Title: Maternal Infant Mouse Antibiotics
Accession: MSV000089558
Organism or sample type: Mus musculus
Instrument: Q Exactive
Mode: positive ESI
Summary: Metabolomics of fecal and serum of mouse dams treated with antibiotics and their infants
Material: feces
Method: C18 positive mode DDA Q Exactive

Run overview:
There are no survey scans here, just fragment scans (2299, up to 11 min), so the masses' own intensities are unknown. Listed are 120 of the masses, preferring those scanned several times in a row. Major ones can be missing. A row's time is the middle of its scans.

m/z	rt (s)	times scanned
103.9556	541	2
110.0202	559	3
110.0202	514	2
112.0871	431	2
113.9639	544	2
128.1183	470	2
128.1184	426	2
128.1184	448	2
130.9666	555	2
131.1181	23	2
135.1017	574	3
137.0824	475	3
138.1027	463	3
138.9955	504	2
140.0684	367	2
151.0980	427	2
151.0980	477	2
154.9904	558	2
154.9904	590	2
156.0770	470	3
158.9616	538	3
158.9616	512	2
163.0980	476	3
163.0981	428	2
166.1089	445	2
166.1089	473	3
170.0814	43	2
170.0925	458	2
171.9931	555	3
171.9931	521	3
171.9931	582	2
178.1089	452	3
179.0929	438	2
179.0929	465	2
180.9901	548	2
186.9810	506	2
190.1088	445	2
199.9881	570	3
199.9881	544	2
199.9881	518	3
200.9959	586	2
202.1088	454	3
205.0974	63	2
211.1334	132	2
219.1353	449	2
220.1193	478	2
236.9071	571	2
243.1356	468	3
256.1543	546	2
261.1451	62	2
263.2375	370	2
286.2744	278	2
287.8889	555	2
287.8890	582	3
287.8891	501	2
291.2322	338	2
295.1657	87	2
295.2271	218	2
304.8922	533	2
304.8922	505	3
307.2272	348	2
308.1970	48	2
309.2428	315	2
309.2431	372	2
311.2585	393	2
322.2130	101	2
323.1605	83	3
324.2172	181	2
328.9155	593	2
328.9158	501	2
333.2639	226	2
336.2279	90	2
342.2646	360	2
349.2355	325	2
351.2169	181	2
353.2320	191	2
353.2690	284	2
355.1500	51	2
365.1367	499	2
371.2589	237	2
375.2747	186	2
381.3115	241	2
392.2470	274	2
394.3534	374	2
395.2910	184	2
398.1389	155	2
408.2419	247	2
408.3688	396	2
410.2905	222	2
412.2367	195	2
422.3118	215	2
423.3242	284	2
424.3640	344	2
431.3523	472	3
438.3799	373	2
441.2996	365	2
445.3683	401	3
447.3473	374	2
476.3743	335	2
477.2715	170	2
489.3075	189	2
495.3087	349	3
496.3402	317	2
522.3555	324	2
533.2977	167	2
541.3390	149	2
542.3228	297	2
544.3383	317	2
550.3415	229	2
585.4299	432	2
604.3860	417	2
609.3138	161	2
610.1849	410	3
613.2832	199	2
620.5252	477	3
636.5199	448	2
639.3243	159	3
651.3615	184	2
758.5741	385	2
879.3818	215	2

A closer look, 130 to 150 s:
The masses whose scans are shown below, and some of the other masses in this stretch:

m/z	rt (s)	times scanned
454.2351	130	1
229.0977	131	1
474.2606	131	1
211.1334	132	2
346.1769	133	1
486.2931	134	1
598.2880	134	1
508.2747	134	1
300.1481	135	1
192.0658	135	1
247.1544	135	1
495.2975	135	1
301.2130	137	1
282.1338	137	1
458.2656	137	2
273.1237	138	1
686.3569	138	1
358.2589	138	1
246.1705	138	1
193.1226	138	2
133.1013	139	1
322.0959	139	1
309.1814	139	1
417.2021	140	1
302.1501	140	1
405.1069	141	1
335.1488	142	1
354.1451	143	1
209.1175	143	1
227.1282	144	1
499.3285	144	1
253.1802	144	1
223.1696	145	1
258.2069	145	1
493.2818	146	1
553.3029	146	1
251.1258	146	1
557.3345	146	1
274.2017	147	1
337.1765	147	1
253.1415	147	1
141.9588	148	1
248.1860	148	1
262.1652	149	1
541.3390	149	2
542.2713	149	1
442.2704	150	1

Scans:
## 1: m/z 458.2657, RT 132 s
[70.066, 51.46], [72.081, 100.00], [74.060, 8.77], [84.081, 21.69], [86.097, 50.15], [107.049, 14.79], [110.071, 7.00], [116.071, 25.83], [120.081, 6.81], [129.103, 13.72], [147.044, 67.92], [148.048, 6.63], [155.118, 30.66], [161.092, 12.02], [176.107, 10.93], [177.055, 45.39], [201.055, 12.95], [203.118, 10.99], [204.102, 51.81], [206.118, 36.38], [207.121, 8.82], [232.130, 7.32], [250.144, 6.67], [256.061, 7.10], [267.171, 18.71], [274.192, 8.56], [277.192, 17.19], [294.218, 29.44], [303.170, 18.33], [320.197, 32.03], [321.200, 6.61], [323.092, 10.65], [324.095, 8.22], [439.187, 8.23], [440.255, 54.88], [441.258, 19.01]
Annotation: Likely formula C25H35N3O5 ([M+H]+, ion C25H36N3O5+). Confidence 0.91.

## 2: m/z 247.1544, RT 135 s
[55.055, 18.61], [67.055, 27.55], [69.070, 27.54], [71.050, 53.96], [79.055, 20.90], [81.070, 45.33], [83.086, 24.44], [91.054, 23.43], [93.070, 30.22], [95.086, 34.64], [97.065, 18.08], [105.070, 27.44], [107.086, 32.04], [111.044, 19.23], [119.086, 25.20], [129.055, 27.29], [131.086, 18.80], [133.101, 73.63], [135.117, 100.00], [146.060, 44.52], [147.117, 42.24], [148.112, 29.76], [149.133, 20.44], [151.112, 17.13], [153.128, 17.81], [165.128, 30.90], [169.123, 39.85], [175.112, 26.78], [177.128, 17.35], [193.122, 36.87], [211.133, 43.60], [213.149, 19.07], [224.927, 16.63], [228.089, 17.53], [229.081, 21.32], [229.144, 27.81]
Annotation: Likely formula C12H22O5 ([M+H]+, ion C12H23O5+). Confidence 0.82.

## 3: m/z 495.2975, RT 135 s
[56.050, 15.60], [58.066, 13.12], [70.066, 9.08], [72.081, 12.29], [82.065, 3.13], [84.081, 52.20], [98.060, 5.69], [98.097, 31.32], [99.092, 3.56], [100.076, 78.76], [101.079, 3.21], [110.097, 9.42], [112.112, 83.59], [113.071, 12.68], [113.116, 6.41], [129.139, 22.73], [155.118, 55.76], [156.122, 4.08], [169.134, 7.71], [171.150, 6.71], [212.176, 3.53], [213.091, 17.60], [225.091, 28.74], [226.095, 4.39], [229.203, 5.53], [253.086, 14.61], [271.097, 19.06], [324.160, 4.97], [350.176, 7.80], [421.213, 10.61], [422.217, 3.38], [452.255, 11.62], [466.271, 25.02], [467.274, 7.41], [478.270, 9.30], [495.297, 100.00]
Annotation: Likely formula C28H38N4O4 ([M+H]+, ion C28H39N4O4+). Confidence 0.96. Likely class: Macrolactams.
Possible structures for C28H38N4O4 [M+H]+ (probability): O=C1CC2NCCCNCCCCN(CCCN1)C(=O)CCc1ccc(O)c(c1)Oc1ccc2cc1 (in silico) (17%); O=C1CC2NCCCNCCCCN(CCCN1)C(=O)C(Cc1ccc(O)cc1)c1cc2ccc1O (in silico) (3%); not listed (80%)

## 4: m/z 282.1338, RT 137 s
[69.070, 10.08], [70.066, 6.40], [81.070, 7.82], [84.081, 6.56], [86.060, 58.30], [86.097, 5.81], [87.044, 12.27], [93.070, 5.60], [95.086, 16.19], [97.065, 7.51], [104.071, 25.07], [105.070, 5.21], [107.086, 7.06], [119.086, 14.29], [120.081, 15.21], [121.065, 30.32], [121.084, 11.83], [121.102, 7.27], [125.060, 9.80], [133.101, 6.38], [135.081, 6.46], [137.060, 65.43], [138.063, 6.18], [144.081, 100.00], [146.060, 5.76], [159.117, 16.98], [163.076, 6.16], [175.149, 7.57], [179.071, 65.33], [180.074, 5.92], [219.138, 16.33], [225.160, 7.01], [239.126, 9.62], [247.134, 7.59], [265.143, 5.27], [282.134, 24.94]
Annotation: Likely formula C14H19NO5 ([M+H]+, ion C14H20NO5+). Confidence 0.98.
Possible structures for C14H19NO5 [M+H]+ (probability): COc1cc(CCC(=O)NCCCC(=O)O)ccc1O (44%); not listed (56%)

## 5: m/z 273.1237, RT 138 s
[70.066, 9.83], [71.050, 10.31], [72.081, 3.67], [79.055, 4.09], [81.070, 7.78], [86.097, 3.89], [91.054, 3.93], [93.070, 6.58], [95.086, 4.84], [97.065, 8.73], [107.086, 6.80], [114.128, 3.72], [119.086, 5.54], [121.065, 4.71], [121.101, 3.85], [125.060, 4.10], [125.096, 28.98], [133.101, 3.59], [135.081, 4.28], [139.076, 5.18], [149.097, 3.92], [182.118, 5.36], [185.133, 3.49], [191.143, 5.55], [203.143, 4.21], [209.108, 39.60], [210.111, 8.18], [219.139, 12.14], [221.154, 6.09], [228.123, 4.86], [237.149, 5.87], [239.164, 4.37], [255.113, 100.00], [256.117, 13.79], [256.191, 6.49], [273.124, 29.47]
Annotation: Likely formula C15H16N2O3 ([M+H]+, ion C15H17N2O3+). Confidence 0.92.

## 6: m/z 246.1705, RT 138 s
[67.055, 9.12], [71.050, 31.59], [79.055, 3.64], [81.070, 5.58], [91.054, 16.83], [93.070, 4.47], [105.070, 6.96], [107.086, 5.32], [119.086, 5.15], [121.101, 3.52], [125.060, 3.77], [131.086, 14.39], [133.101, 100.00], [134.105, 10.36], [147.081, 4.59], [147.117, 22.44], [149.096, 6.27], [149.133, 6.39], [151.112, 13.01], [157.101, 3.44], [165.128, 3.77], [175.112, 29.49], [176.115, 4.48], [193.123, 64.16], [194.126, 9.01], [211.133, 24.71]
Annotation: Ion formula C12H24NO4+; adduct and structure open. Confidence 1.00.

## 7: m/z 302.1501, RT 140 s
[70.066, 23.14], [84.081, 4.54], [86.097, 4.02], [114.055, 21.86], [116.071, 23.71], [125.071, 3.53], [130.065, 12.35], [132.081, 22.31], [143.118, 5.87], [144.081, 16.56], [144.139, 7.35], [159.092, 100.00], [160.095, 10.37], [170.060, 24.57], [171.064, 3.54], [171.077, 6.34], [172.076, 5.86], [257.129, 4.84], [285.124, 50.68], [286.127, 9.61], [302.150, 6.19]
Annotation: Formula C16H19N3O3, ion [M+H]+. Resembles trp-pro (NC(Cc1c[nH]c2ccccc12)C(=O)N1CCCC1C(=O)O) but not peak for peak; possibly an isomer.

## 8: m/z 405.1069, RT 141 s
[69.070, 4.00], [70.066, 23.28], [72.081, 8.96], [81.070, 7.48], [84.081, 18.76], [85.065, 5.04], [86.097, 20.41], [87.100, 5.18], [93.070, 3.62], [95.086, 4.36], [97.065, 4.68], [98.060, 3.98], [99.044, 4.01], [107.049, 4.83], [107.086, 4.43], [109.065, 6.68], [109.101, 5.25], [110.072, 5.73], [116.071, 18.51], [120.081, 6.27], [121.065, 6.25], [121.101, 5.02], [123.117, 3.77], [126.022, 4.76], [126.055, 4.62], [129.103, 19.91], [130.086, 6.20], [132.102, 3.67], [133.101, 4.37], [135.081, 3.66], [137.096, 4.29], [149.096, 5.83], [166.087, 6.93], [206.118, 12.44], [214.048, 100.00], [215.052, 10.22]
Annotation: Ion formula probably C20H18N2NaO6+. Confidence 0.54.

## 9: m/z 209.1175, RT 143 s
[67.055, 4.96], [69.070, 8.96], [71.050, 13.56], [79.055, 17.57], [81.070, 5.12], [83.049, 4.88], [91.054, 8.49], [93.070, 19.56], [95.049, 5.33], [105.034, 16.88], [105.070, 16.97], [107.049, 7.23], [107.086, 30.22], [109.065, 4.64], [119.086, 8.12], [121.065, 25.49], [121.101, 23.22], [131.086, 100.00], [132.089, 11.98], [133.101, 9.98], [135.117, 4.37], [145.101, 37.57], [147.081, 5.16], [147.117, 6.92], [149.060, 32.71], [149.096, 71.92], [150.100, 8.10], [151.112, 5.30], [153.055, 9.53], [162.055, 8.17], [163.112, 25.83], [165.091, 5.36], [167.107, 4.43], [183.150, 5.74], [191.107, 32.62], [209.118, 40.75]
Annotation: Ion formula C12H17O3+; adduct and structure open. Confidence 1.00.

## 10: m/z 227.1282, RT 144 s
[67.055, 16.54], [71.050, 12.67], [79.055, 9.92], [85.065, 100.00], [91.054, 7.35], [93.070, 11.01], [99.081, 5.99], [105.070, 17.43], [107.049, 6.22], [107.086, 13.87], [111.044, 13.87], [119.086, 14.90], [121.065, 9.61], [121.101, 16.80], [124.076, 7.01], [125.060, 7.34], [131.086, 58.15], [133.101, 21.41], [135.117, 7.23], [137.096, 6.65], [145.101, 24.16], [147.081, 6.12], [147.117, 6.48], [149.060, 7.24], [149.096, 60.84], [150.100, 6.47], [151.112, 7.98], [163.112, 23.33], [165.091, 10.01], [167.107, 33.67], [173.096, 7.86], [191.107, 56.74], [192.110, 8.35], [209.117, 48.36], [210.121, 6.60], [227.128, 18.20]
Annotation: Formula C12H18O4, ion [M+H]+. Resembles 12-hydroxyjasmonic acid (O=C(O)CC1CCC(=O)C1CC=CCCO) but not peak for peak; possibly an isomer. Class: Lipids and lipid-like molecules / Fatty Acyls.

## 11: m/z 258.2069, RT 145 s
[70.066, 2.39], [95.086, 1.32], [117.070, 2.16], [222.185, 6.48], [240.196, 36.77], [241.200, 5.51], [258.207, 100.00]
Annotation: Ion formula C14H28NO3+; adduct and structure open. Confidence 1.00.

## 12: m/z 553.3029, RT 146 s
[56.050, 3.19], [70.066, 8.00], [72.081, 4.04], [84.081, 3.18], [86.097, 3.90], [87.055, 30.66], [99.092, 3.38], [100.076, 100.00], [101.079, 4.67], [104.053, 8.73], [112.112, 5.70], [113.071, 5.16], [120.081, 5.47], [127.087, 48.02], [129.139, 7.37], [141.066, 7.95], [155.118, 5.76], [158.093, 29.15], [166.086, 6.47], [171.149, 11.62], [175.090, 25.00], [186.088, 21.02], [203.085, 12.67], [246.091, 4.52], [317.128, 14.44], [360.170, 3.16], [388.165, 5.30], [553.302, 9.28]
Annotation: Ion formula probably C30H41N4O6+. Confidence 0.50.

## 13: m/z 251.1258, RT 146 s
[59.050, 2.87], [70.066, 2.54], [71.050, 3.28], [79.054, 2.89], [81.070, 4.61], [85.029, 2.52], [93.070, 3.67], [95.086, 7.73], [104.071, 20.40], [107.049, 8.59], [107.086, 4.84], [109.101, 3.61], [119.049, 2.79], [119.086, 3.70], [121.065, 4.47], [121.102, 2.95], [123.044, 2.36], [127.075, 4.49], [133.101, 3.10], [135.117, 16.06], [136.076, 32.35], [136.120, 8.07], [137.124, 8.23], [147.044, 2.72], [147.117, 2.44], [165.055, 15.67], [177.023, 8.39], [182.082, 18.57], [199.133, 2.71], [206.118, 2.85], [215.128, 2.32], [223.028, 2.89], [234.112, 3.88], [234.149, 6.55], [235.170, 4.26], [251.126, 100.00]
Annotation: Likely formula C12H20O4 ([M+Na]+, ion C12H20NaO4+).

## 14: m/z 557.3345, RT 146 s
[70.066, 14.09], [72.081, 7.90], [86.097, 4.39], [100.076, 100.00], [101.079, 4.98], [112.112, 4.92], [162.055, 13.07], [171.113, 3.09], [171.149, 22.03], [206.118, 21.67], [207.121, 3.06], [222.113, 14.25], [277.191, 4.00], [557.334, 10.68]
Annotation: Ion formula probably C30H45N4O6+. Confidence 0.78. Likely class: Phenols.

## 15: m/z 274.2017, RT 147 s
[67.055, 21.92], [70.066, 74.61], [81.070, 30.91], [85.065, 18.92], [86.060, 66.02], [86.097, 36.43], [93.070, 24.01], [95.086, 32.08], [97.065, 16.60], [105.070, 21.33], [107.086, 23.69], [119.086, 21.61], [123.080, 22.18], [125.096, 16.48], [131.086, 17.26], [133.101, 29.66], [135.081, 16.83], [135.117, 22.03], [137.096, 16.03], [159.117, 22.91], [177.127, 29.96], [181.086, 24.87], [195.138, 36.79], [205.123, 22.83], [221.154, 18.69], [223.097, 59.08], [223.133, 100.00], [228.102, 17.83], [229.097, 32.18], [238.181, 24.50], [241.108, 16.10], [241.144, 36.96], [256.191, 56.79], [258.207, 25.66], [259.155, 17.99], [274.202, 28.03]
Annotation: Ion formula probably C14H28NO4+. Confidence 0.79.

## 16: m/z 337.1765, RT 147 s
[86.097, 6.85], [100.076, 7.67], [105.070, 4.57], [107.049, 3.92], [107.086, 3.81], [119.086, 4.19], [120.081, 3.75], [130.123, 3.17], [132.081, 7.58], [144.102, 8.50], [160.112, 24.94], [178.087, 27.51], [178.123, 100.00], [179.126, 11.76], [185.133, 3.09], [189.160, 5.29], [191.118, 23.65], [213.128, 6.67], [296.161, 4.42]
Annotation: Likely formula C17H24N2O5 ([M+H]+, ion C17H25N2O5+). Confidence 0.88.

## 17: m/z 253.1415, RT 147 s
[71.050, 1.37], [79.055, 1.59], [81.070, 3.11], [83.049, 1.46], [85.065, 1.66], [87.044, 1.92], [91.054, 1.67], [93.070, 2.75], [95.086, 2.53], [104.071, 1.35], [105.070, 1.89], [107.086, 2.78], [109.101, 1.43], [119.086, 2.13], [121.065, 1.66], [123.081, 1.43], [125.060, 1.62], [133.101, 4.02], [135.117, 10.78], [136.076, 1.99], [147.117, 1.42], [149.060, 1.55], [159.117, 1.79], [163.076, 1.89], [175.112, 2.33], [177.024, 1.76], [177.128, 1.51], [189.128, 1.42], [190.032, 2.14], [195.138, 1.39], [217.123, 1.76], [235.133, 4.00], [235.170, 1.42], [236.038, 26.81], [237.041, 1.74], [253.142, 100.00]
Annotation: Ion formula probably C12H22NaO4+.

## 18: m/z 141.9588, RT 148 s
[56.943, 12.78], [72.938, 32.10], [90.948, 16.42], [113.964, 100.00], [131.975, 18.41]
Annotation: Reads as inorganic or metal-containing ion. Confidence 0.80.

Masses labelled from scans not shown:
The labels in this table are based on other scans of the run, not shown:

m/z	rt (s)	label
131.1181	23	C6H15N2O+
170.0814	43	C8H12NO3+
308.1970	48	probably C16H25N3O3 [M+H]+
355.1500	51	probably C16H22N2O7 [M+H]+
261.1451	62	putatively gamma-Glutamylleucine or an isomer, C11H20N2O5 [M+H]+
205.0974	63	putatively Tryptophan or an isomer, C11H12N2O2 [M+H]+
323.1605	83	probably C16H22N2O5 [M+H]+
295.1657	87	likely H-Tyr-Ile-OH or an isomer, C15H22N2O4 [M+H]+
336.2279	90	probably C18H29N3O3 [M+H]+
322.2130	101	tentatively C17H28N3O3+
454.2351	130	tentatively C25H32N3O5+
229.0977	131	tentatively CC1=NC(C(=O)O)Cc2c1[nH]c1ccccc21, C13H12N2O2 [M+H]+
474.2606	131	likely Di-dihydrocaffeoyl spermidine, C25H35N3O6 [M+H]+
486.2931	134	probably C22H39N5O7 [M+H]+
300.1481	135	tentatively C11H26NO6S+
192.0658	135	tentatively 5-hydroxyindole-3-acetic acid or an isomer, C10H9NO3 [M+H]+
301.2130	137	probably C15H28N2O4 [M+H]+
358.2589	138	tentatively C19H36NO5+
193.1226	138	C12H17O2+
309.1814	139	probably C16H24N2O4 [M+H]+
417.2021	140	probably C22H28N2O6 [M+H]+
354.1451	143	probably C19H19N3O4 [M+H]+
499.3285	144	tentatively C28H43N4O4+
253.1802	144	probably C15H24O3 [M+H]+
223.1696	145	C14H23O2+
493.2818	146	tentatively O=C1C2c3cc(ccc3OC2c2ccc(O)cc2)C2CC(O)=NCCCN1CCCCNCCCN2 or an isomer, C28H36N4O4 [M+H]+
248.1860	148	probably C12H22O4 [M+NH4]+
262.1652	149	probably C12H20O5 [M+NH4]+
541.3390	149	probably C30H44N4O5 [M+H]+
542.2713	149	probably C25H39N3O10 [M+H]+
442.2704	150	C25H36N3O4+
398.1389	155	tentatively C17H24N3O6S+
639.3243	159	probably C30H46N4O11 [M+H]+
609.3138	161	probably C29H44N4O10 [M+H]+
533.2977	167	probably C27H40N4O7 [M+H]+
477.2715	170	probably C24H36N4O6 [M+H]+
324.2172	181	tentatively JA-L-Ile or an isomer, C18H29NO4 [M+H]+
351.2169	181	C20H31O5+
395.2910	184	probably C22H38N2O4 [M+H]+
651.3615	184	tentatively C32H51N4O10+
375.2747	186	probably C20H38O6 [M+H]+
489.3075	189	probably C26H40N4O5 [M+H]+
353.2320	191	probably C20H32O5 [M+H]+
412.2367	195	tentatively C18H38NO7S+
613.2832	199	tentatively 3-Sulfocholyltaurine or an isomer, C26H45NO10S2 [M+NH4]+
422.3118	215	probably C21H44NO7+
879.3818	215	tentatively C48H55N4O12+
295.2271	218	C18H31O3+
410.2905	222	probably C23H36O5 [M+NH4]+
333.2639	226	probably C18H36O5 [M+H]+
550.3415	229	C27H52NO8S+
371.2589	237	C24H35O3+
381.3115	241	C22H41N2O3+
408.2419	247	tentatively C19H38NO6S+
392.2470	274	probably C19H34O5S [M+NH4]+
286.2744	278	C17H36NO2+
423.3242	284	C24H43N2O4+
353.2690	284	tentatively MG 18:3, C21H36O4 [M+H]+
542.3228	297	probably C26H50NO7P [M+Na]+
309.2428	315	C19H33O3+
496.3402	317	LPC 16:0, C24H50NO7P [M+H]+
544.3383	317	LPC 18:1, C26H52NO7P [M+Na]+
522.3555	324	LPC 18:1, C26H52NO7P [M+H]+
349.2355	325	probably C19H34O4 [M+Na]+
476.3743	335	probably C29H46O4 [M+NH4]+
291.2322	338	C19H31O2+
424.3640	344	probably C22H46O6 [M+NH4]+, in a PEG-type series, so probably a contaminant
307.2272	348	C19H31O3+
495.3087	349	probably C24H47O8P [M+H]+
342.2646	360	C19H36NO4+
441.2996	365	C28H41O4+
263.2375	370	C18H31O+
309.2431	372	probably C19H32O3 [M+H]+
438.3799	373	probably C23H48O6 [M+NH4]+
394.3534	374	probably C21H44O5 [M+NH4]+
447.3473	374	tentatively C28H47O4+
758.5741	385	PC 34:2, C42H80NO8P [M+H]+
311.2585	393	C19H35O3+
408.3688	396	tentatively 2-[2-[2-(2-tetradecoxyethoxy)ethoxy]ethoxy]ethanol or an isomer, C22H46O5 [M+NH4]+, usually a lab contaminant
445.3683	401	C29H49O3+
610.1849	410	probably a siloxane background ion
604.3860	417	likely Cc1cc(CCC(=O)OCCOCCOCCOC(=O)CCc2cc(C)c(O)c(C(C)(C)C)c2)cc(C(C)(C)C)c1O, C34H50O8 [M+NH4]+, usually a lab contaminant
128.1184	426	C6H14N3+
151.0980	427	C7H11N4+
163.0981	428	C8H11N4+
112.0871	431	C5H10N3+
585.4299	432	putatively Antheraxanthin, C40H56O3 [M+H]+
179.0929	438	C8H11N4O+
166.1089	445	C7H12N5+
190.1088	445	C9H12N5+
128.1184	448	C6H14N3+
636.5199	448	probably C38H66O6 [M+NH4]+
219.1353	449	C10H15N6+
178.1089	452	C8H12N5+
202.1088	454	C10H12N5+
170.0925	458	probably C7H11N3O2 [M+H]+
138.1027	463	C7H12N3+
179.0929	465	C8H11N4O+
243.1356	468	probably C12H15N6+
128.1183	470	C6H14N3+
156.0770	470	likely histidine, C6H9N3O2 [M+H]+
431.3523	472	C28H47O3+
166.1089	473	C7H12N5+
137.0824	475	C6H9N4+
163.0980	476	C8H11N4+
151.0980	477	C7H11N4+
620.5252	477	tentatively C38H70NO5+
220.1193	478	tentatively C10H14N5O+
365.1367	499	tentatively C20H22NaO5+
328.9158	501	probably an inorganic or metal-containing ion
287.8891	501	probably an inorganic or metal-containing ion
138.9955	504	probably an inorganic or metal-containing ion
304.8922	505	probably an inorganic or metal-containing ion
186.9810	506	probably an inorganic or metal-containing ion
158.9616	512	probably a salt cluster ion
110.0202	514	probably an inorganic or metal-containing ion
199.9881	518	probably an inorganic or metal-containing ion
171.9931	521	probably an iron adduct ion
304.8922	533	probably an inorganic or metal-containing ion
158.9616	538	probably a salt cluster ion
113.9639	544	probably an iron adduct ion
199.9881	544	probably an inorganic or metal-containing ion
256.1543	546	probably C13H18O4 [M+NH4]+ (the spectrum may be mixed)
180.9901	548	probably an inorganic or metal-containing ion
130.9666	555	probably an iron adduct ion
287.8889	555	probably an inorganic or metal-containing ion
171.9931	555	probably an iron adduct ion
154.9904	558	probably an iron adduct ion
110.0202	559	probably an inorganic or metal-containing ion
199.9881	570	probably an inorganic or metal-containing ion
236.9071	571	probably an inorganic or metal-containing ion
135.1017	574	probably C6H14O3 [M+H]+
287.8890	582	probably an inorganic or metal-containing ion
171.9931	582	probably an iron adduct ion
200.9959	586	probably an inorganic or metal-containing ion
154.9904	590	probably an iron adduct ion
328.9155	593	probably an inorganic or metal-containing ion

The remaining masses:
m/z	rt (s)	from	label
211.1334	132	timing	probably [M+H-2H2O]+ of the molecule that gives 247.1544 (C12H22O5)
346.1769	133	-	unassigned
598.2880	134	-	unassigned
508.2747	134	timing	probably [M+Na]+ of the molecule that gives 486.2931 (C22H39N5O7)
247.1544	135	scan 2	probably C12H22O5 [M+H]+
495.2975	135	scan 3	probably C28H38N4O4 [M+H]+
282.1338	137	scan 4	probably C14H19NO5 [M+H]+
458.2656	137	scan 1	probably C25H35N3O5 [M+H]+
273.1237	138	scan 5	probably C15H16N2O3 [M+H]+
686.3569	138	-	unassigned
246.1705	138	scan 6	C12H24NO4+
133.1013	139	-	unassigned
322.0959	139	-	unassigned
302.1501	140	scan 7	tentatively trp-pro or an isomer, C16H19N3O3 [M+H]+
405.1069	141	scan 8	tentatively C20H18N2NaO6+
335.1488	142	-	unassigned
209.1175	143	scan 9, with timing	probably [M+H-H2O]+ of the molecule that gives 227.1282 (tentatively 12-hydroxyjasmonic acid or an isomer)
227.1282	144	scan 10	tentatively 12-hydroxyjasmonic acid or an isomer, C12H18O4 [M+H]+
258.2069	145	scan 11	C14H28NO3+
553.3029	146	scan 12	tentatively C30H41N4O6+
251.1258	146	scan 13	probably C12H20O4 [M+Na]+
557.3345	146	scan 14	tentatively C30H45N4O6+
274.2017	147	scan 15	tentatively C14H28NO4+
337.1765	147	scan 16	probably C17H24N2O5 [M+H]+
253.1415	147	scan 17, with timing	probably [M+Na]+ of the molecule that gives 248.1860 (C12H22O4)
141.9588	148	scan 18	probably an inorganic or metal-containing ion
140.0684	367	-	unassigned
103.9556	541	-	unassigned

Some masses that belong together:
- At 134 s, 2 masses probably come from one molecule, C22H39N5O7: 486.2931 [M+H]+ and 508.2747 [M+Na]+.
- At 135 s, 2 masses probably come from one molecule, C12H22O5: 247.1544 [M+H]+ and 211.1334 [M+H-2H2O]+.
- At 144 s, 2 masses probably come from one molecule, tentatively 12-hydroxyjasmonic acid or an isomer (C12H18O4): 227.1282 [M+H]+ and 209.1175 [M+H-H2O]+.
- At 148 s, 2 masses probably come from one molecule, C12H22O4: 248.1860 [M+NH4]+ and 253.1415 [M+Na]+.